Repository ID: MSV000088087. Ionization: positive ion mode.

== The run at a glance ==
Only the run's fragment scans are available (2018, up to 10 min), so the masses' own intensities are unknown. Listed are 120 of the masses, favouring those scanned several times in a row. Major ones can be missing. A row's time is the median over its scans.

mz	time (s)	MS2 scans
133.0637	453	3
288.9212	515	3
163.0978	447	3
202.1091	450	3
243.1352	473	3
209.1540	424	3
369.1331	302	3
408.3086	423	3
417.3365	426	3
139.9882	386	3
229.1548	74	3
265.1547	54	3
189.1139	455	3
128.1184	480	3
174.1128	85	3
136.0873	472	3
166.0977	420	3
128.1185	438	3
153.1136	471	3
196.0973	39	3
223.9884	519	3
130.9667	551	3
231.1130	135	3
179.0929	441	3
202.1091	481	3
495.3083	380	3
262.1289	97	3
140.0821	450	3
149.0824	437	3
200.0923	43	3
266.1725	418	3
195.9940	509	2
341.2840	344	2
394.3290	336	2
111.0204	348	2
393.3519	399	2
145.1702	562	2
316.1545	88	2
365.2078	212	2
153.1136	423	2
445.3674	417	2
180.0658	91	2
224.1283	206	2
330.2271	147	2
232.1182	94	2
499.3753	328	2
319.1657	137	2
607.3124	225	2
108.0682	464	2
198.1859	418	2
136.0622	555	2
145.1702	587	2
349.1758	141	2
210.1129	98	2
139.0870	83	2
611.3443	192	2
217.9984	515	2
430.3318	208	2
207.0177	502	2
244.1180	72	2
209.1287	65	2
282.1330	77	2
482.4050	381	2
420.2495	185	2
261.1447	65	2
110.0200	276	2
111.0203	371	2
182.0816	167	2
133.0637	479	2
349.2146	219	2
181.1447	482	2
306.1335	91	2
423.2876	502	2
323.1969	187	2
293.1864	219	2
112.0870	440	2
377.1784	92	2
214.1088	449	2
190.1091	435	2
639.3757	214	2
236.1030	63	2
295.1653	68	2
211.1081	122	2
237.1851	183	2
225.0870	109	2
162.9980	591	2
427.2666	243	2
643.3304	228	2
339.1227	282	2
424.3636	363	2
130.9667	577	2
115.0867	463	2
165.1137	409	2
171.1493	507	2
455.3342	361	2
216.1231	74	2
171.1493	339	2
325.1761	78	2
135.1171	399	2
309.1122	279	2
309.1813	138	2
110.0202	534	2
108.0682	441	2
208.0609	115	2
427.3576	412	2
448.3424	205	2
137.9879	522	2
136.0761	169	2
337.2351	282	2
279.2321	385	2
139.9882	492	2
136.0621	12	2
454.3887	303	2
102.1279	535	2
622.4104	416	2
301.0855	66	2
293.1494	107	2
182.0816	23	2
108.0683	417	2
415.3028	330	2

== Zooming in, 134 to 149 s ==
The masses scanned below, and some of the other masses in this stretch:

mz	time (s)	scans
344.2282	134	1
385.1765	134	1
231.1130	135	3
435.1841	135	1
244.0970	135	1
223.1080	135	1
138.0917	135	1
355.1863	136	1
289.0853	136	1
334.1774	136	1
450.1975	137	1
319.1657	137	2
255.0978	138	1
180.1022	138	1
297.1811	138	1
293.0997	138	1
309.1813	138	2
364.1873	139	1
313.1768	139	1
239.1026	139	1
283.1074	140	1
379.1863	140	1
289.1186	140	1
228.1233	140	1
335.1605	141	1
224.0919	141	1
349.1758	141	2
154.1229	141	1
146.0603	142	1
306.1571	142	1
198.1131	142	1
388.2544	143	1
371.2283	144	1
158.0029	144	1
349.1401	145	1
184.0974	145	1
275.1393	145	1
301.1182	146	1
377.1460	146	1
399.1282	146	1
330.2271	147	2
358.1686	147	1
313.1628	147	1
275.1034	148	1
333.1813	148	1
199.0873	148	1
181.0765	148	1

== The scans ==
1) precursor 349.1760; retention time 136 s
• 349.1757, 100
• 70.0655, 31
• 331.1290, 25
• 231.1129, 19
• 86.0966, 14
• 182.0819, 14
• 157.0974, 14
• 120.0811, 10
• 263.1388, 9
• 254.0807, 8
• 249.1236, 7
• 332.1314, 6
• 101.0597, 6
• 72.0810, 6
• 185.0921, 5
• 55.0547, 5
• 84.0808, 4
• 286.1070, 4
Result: Best ion formula, uncertain: C18H25N2O5+.
Annotated peaks:
  55.0547: C4H7+
  70.0655: C4H8N+
  72.0810: C4H10N+
  84.0808: C5H10N+
  86.0966: C5H12N+
  101.0597: C5H9O2+
  120.0811: C8H10N+
  157.0974: C7H13N2O2+
  182.0819: C9H12NO3+
  185.0921: C8H13N2O3+
  231.1129: C13H15N2O2+
  249.1236: C13H17N2O3+
  254.0807: C15H12NO3+
  263.1388: C14H19N2O3+ (C4H6O2 lost)
  286.1070: C16H16NO4+
  349.1757: precursor

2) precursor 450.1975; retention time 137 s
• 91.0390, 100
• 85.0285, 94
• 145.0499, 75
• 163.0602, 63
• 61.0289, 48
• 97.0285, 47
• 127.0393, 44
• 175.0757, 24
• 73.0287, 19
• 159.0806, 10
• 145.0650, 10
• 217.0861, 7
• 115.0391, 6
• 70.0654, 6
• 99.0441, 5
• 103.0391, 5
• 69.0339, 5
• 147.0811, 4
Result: Ion formula C19H32NO11+; adduct and structure open.
Annotated peaks:
  61.0289: C2H5O2+
  69.0339: C4H5O+
  73.0287: C3H5O2+
  85.0285: C4H5O2+
  91.0390: C3H7O3+
  97.0285: C5H5O2+
  99.0441: C5H7O2+
  103.0391: C4H7O3+
  115.0391: C5H7O3+
  127.0393: C6H7O3+
  145.0499: C6H9O4+
  145.0650: C10H9O+
  147.0811: C10H11O+
  159.0806: C11H11O+
  163.0602: C6H11O5+
  175.0757: C11H11O2+
  217.0861: C13H13O3+

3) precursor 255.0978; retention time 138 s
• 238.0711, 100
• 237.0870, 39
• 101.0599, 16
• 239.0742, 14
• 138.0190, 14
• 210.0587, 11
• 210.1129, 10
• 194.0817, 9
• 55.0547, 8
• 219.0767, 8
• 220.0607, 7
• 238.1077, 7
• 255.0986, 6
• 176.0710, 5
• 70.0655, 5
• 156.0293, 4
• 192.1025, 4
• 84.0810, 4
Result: Ion formula C11H15N2O5+; adduct and structure open.
Annotated peaks:
  55.0547: C4H7+
  70.0655: C4H8N+
  84.0810: C5H10N+
  101.0599: C5H9O2+
  138.0190: C6H4NO3+
  156.0293: C6H6NO4+ (C5H9NO lost)
  176.0710: C10H10NO2+ (CH5NO3 lost)
  194.0817: C10H12NO3+ (CH3NO2 lost)
  219.0767: C11H11N2O3+ (2 H2O lost)
  220.0607: C11H10NO4+ (H2O + NH3 lost)
  237.0870: C11H13N2O4+ (H2O lost)
  238.0711: C11H12NO5+ (NH3 lost)
  255.0986: precursor

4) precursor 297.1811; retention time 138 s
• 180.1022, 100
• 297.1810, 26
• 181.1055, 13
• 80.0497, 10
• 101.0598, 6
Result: Best ion formula, uncertain: C15H25N2O4+. Another ion of the same compound would help confirm this.
Annotated peaks:
  80.0497: C5H6N+
  101.0598: C5H9O2+
  180.1022: C10H14NO2+
  297.1810: precursor

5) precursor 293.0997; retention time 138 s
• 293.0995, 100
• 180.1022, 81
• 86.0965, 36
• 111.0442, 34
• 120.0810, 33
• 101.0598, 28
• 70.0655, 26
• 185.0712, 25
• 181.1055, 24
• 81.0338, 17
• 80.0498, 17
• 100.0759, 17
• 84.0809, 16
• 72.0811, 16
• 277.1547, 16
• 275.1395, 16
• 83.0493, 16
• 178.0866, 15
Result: Fragments with one fitting formula: 120.0810 C8H10N+, 111.0442 C6H7O2+, 101.0598 C5H9O2+, 100.0759 C5H10NO+, 86.0965 C5H12N+, 84.0809 C5H10N+, 83.0493 C5H7O+, 81.0338 C5H5O+, 80.0498 C5H6N+, 72.0811 C4H10N+, 70.0655 C4H8N+. Often a marker: 120.0810 (phenylalanine immonium), 86.0965 (leucine or isoleucine immonium), 84.0809 (lysine or pipecolate immonium); isomers are possible. No confident formula. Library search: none.

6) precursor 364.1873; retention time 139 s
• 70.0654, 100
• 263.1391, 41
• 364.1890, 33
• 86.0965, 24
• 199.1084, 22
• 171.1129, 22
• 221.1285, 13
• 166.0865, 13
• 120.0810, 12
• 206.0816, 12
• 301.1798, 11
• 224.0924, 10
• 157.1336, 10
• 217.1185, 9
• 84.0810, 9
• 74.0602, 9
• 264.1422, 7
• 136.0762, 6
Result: [M+H]+ of C18H25N3O5; probably Thr-Pro-Phe, CC(O)C(N)C(=O)N1CCCC1C(=O)NC(Cc1ccccc1)C(=O)O or a near isomer.
Annotated peaks:
  70.0654: C4H8N+
  74.0602: C3H8NO+
  84.0810: C5H10N+
  86.0965: C5H12N+
  120.0810: C8H10N+
  136.0762: C8H10NO+
  157.1336: C8H17N2O+
  166.0865: C9H12NO2+
  171.1129: C8H15N2O2+
  199.1084: C9H15N2O3+
  206.0816: C11H12NO3+
  217.1185: C9H17N2O4+
  221.1285: C12H17N2O2+
  224.0924: C11H14NO4+
  263.1391: C14H19N2O3+
  301.1798: C17H23N3O2+•
  364.1890: precursor

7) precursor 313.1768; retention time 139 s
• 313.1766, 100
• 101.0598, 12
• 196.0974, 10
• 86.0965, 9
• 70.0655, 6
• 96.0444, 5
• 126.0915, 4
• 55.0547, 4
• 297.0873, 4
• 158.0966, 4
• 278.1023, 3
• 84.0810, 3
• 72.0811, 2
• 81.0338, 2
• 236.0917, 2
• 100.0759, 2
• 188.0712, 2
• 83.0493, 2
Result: Best ion formula, uncertain: C15H25N2O5+. Another ion of the same compound would help confirm this.
Annotated peaks:
  55.0547: C4H7+
  70.0655: C4H8N+
  72.0811: C4H10N+
  81.0338: C5H5O+
  83.0493: C5H7O+
  84.0810: C5H10N+
  86.0965: C5H12N+
  96.0444: C5H6NO+
  100.0759: C5H10NO+
  101.0598: C5H9O2+
  126.0915: C7H12NO+
  158.0966: C11H12N+
  196.0974: C10H14NO3+
  236.0917: C12H14NO4+
  313.1766: precursor

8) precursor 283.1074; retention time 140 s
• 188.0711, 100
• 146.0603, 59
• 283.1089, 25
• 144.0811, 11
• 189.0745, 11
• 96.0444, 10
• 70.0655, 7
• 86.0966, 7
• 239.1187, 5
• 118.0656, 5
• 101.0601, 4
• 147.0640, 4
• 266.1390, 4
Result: Level 4: C16H15N2O3+.
Annotated peaks:
  70.0655: C4H8N+
  96.0444: C5H6NO+
  101.0601: C5H9O2+
  118.0656: C8H8N+
  144.0811: C10H10N+
  146.0603: C9H8NO+
  188.0711: C11H10NO2+ (C5H5NO lost)
  239.1187: C15H15N2O+ (CO2 lost)
  283.1089: precursor

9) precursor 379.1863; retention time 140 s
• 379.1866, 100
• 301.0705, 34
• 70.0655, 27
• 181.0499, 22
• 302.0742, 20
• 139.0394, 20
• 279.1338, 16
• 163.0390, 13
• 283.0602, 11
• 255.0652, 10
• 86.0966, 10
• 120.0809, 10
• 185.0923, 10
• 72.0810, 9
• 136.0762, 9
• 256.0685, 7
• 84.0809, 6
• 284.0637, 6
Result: Fragments with one fitting formula: 139.0394 C7H7O3+, 136.0762 C8H10NO+, 120.0809 C8H10N+, 86.0966 C5H12N+, 84.0809 C5H10N+, 72.0810 C4H10N+, 70.0655 C4H8N+. Often a marker: 136.0762 (tyrosine immonium), 120.0809 (phenylalanine immonium), 86.0966 (leucine or isoleucine immonium); isomers are possible. No confident formula. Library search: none.

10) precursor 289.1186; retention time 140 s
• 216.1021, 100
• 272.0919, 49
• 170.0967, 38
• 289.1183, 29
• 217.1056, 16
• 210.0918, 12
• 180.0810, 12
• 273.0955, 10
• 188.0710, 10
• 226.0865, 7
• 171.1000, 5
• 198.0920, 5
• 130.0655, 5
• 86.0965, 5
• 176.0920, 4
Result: [M+H]+ of C15H16N2O4; best candidate, uncertain: O=C(O)CCC1NC(C(=O)O)Cc2c1[nH]c1ccccc21. Class: Harmala alkaloids.
Annotated peaks:
  86.0965: C5H12N+
  130.0655: C9H8N+
  170.0967: C12H12N+
  180.0810: C13H10N+
  188.0710: C11H10NO2+
  198.0920: C13H12NO+ (C2H5NO3 lost)
  210.0918: C14H12NO+ (CH5NO3 lost)
  216.1021: C13H14NO2+ (C2H3NO2 lost)
  226.0865: C14H12NO2+ (CH5NO2 lost)
  272.0919: C15H14NO4+ (NH3 lost)
  289.1183: precursor
Structure candidates for C15H16N2O4 [M+H]+, most likely first:
  O=C(O)CCC1NC(C(=O)O)Cc2c1[nH]c1ccccc21: 57%
  O=C(O)CCC1(C(=O)O)NCCc2c1[nH]c1ccccc21: 4%
  other: 39%

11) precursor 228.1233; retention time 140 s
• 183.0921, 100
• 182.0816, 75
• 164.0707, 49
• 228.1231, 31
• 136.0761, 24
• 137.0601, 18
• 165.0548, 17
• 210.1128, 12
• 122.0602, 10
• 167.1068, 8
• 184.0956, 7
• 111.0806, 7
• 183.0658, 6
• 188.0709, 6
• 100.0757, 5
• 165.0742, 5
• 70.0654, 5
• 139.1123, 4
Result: C11H18NO4+; most likely C11H17NO4 as [M+H]+. No structure assigned.
Annotated peaks:
  70.0654: C4H8N+
  100.0757: C5H10NO+
  111.0806: C7H11O+
  122.0602: C7H8NO+
  136.0761: C8H10NO+ (C3H8O3 lost)
  137.0601: C8H9O2+ (C3H9NO2 lost)
  139.1123: C9H15O+ (C2H3NO3 lost)
  164.0707: C9H10NO2+
  165.0548: C9H9O3+
  167.1068: C10H15O2+ (CH3NO2 lost)
  182.0816: C9H12NO3+ (C2H6O lost)
  183.0658: C9H11O4+ (C2H7N lost)
  210.1128: C11H16NO3+ (H2O lost)
  228.1231: precursor

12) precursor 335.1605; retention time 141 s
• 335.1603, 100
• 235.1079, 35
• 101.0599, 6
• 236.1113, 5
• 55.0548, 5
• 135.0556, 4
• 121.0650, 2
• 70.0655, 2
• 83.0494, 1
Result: Best ion formula, uncertain: C17H23N2O5+. This scan alone may not settle the call.
Annotated peaks:
  55.0548: C4H7+
  70.0655: C4H8N+
  83.0494: C5H7O+
  101.0599: C5H9O2+
  121.0650: C8H9O+
  135.0556: C7H7N2O+
  235.1079: C12H15N2O3+
  335.1603: precursor

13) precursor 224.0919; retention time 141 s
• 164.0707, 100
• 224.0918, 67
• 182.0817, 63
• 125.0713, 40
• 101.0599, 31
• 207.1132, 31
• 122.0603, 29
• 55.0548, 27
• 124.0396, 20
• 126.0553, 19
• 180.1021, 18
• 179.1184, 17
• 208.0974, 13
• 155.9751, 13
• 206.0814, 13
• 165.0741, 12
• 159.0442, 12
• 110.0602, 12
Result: C11H14NO4+; most likely C11H13NO4 as [M+H]+. No structure assigned.
Annotated peaks:
  55.0548: C4H7+
  101.0599: C5H9O2+
  110.0602: C6H8NO+
  122.0603: C7H8NO+
  124.0396: C6H6NO2+
  126.0553: C6H8NO2+ (C5H6O2 lost)
  159.0442: C10H7O2+
  164.0707: C9H10NO2+ (C2H4O2 lost)
  180.1021: C10H14NO2+ (CO2 lost)
  182.0817: C9H12NO3+ (C2H2O lost)
  206.0814: C11H12NO3+ (H2O lost)
  224.0918: precursor

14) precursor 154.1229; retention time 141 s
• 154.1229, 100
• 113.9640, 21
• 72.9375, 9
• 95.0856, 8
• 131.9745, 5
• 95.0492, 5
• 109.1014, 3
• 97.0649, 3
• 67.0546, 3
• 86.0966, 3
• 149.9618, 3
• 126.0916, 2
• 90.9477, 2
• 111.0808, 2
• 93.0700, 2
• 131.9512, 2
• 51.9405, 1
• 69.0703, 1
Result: Best ion formula, uncertain: C9H16NO+.

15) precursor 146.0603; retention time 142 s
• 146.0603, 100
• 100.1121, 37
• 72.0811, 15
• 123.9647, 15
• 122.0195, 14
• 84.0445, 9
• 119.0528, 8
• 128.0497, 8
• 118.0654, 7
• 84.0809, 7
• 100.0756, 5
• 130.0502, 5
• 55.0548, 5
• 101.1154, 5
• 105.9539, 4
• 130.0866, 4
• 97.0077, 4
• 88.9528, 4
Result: Ion formula C9H8NO+; adduct and structure open. This scan alone may not settle the call.

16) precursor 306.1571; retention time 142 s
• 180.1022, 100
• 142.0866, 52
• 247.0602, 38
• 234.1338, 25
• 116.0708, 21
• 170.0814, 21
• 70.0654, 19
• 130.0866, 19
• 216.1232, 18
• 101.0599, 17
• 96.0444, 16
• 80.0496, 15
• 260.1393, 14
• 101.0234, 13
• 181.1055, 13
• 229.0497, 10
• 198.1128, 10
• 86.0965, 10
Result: Fragments with one fitting formula: 170.0814 C8H12NO3+, 142.0866 C7H12NO2+, 130.0866 C6H12NO2+, 116.0708 C5H10NO2+, 101.0599 C5H9O2+, 101.0234 C4H5O3+, 96.0444 C5H6NO+, 86.0965 C5H12N+, 80.0496 C5H6N+, 70.0654 C4H8N+. Often a marker: 70.0654 (proline immonium); isomers are possible. No confident formula. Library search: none.

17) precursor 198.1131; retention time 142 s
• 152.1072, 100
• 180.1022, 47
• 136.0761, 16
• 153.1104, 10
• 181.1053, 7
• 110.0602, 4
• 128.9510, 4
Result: C10H16NO3+; most likely C10H15NO3 as [M+H]+. No structure assigned.
Annotated peaks:
  110.0602: C6H8NO+ (C4H8O2 lost)
  136.0761: C8H10NO+ (C2H6O2 lost)
  152.1072: C9H14NO+ (CH2O2 lost)
  180.1022: C10H14NO2+ (H2O lost)

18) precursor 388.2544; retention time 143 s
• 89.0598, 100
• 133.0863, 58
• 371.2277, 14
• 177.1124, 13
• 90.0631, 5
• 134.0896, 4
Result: Likely Octaethylene glycol, OCCOCCOCCOCCOCCOCCOCCOCCO (C16H34O9, [M+NH4]+).
Annotated peaks:
  89.0598: C4H9O2+ (piece *CCOCCO)
  133.0863: C6H13O3+ (piece *CCOCCOCCO)
  177.1124: C8H17O4+ (piece *CCOCCOCCOCCO)
  371.2277: C16H35O9+ (NH3 lost)
Structure candidates for C16H34O9 [M+NH4]+, most likely first:
  Octaethylene glycol, OCCOCCOCCOCCOCCOCCOCCOCCO: 90%
  other: 10%

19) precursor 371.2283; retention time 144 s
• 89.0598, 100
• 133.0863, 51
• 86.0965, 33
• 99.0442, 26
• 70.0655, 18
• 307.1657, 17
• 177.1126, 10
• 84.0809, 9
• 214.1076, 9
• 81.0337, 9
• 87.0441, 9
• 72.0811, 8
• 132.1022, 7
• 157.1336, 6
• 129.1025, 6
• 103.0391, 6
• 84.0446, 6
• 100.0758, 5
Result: Appears at about the same time as scan 18, and together they fit one molecule, C16H34O9, as [M+NH4]+ there and [M+H]+ here. Without that clue: Fragments with one fitting formula: 157.1336 C8H17N2O+, 133.0863 C6H13O3+, 132.1022 C6H14NO2+, 129.1025 C6H13N2O+, 103.0391 C4H7O3+, 100.0758 C5H10NO+, 99.0442 C5H7O2+, 89.0598 C4H9O2+, 87.0441 C4H7O2+, 86.0965 C5H12N+, 84.0809 C5H10N+, 84.0446 C4H6NO+, 81.0337 C5H5O+, 72.0811 C4H10N+, 70.0655 C4H8N+. Often a marker: 133.0863 (polyethylene glycol unit), 89.0598 (polyethylene glycol unit), 86.0965 (leucine or isoleucine immonium); isomers are possible. Ranked ion formulas (unconfirmed): C17H31N4O5+, score 0.16. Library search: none.

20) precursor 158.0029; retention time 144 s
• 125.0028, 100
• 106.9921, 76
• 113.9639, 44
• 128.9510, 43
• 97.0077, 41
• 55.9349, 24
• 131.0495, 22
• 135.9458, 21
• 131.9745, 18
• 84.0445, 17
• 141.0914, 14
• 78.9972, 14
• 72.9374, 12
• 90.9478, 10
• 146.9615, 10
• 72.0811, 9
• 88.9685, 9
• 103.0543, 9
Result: Probably not a sample metabolite as such: iron adduct ion, FeC5H10O2+. This scan alone may not settle the call.

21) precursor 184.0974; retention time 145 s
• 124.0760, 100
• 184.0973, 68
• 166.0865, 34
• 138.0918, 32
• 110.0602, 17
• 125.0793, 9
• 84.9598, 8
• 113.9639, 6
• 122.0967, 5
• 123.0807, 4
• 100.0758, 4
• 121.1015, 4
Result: C9H14NO3+; most likely C9H13NO3 as [M+H]+. No structure assigned.
Annotated peaks:
  100.0758: C5H10NO+ (C4H4O2 lost)
  110.0602: C6H8NO+ (C3H6O2 lost)
  122.0967: C8H12N+ (CH2O3 lost)
  123.0807: C8H11O+ (CH3NO2 lost)
  124.0760: C7H10NO+ (C2H4O2 lost)
  138.0918: C8H12NO+ (CH2O2 lost)
  166.0865: C9H12NO2+ (H2O lost)
  184.0973: precursor
Structure candidates for C9H13NO3 [M+H]+, most likely first:
  CC1(C)OC(=O)C2C(=O)NCCC21: 7%
  O=C(O)CC12CCCN1C(=O)CC2 (in silico): 4%
  other: 89%

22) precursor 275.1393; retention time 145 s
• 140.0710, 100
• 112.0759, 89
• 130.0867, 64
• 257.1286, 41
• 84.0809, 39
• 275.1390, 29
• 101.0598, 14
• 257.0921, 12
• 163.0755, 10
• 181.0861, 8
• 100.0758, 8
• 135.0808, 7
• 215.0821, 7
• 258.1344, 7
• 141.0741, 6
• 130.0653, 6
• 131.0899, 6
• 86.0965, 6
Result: C15H19N2O3+; most likely C15H18N2O3 as [M+H]+. No structure assigned.
Annotated peaks:
  84.0809: C5H10N+
  86.0965: C5H12N+
  100.0758: C5H10NO+
  101.0598: C5H9O2+
  112.0759: C6H10NO+
  130.0653: C9H8N+
  130.0867: C6H12NO2+
  135.0808: C9H11O+
  140.0710: C7H10NO2+
  163.0755: C10H11O2+
  181.0861: C10H13O3+ (C5H6N2 lost)
  215.0821: C12H11N2O2+ (C3H8O lost)
  257.1286: C15H17N2O2+ (H2O lost)
  275.1390: precursor
Structure candidates for C15H18N2O3 [M+H]+, most likely first:
  O=C(O)CCCCNCC(=O)c1c[nH]c2ccccc12 (in silico): 10%
  other: 90%

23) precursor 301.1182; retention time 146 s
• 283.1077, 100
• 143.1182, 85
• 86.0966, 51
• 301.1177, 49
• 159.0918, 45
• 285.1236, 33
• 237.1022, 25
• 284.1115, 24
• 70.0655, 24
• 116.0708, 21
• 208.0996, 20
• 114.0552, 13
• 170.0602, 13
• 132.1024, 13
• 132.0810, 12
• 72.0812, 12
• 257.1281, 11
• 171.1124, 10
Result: Ion formula C16H17N2O4+; adduct and structure open.
Annotated peaks:
  70.0655: C4H8N+
  72.0812: C4H10N+
  114.0552: C5H8NO2+
  116.0708: C5H10NO2+
  132.0810: C9H10N+
  159.0918: C10H11N2+
  170.0602: C11H8NO+
  208.0996: C14H12N2+•
  237.1022: C15H13N2O+ (CH2O2 + H2O lost)
  257.1281: C15H17N2O2+ (CO2 lost)
  283.1077: C16H15N2O3+ (H2O lost)
  301.1177: precursor

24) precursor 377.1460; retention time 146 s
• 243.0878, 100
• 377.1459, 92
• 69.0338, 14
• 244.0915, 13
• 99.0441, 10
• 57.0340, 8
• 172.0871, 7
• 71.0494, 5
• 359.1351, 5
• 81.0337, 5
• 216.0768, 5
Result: C17H20N4O6, seen as [M+H]+. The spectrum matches Riboflavin, Cc1cc2nc3c(=O)[nH]c(=O)nc-3n(CC(O)C(O)C(O)CO)c2cc1C (MSI level 2).
Annotated peaks:
  57.0340: C3H5O+
  69.0338: C4H5O+
  71.0494: C4H7O+
  81.0337: C5H5O+
  99.0441: C5H7O2+
  172.0871: C10H10N3+
  216.0768: C11H10N3O2+
  243.0878: C12H11N4O2+ (piece *n1c2nc(=O)[nH]c(=O)c-2nc2cc(C)c(C)cc21)
  359.1351: C17H19N4O5+ (H2O lost)
  377.1459: precursor

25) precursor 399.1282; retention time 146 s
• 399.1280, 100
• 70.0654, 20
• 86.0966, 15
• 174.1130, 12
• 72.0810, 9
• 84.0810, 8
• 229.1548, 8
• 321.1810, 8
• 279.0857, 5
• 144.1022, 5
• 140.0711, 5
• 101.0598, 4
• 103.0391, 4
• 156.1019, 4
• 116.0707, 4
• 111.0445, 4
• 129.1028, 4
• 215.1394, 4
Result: Elutes with scan 24, and together they fit one molecule, C17H20N4O6, as [M+H]+ there and [M+Na]+ here. [M+Na]+ of C17H20N4O6; best candidate, uncertain: Riboflavin, Cc1cc2nc3c(=O)[nH]c(=O)nc-3n(CC(O)C(O)C(O)CO)c2cc1C. This scan alone may not settle the call.
Annotated peaks:
  70.0654: C4H8N+
  72.0810: C4H10N+
  84.0810: C5H10N+
  86.0966: C5H12N+
  101.0598: C5H9O2+
  103.0391: C4H7O3+
  111.0445: C6H7O2+
  116.0707: C5H10NO2+
  129.1028: C6H13N2O+
  140.0711: C7H10NO2+
  144.1022: C7H14NO2+
  156.1019: C8H14NO2+
  174.1130: C8H16NO3+
  399.1280: precursor
Structure candidates for C17H20N4O6 [M+Na]+, most likely first:
  Riboflavin, Cc1cc2nc3c(=O)[nH]c(=O)nc-3n(CC(O)C(O)C(O)CO)c2cc1C: 70%
  other: 30%

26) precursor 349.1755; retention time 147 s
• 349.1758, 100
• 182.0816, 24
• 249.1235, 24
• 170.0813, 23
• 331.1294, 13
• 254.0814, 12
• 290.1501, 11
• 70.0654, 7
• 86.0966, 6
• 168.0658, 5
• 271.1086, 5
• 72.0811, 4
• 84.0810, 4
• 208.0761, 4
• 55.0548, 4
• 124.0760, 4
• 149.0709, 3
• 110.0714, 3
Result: C18H25N2O5+; most likely C18H24N2O5 as [M+H]+. No structure assigned. This scan alone may not settle the call.
Annotated peaks:
  55.0548: C4H7+
  70.0654: C4H8N+
  72.0811: C4H10N+
  84.0810: C5H10N+
  86.0966: C5H12N+
  124.0760: C7H10NO+
  149.0709: C8H9N2O+
  168.0658: C8H10NO3+
  170.0813: C8H12NO3+
  182.0816: C9H12NO3+
  249.1235: C13H17N2O3+
  254.0814: C15H12NO3+
  271.1086: C15H15N2O3+
  349.1758: precursor

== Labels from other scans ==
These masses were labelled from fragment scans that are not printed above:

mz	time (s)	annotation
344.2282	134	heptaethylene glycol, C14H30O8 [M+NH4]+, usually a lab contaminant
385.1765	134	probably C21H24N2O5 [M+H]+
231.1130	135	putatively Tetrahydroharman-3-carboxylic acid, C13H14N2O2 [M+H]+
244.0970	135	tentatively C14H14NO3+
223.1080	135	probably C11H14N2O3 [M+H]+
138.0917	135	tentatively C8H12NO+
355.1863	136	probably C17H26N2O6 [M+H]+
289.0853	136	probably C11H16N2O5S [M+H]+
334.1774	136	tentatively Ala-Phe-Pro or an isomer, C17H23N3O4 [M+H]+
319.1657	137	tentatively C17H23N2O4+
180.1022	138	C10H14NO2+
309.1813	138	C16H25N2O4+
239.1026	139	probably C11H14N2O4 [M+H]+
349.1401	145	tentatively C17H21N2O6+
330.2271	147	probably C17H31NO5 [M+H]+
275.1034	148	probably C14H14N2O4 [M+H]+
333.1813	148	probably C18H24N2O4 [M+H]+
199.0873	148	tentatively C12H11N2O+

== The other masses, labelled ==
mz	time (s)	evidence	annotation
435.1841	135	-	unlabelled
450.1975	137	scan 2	C19H32NO11+
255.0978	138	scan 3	C11H15N2O5+
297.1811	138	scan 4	tentatively C15H25N2O4+
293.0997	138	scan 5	unlabelled
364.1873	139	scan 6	likely Thr-Pro-Phe or an isomer, C18H25N3O5 [M+H]+
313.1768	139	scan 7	tentatively C15H25N2O5+
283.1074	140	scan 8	C16H15N2O3+
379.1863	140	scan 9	unlabelled
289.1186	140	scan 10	tentatively O=C(O)CCC1NC(C(=O)O)Cc2c1[nH]c1ccccc21, C15H16N2O4 [M+H]+
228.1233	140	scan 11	probably C11H17NO4 [M+H]+
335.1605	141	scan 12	tentatively C17H23N2O5+
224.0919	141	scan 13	probably C11H13NO4 [M+H]+
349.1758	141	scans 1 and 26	probably C18H24N2O5 [M+H]+
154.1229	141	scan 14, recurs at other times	tentatively C9H16NO+ (perhaps background, or a peak's tail)
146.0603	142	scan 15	probably C9H8NO+
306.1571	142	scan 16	unlabelled
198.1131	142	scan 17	probably C10H15NO3 [M+H]+
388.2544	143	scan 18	likely Octaethylene glycol, C16H34O9 [M+NH4]+, usually a lab contaminant
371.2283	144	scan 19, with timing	probably [M+H]+ of the molecule that gives 388.2544 (likely Octaethylene glycol), usually a lab contaminant
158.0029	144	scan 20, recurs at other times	probably an iron adduct ion (perhaps background, or a peak's tail)
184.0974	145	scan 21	probably C9H13NO3 [M+H]+
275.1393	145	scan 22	probably C15H18N2O3 [M+H]+
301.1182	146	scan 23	C16H17N2O4+
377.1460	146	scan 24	putatively Riboflavin, C17H20N4O6 [M+H]+
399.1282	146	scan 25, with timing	probably [M+Na]+ of the molecule that gives 377.1460 (putatively Riboflavin)
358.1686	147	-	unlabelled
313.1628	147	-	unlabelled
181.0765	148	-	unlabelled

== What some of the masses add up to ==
- At 143 s, 2 masses probably come from one molecule, likely Octaethylene glycol (C16H34O9), usually a lab contaminant: 388.2544 [M+NH4]+ and 371.2283 [M+H]+.
- At 146 s, 2 masses probably come from one molecule, putatively Riboflavin (C17H20N4O6): 377.1460 [M+H]+ and 399.1282 [M+Na]+.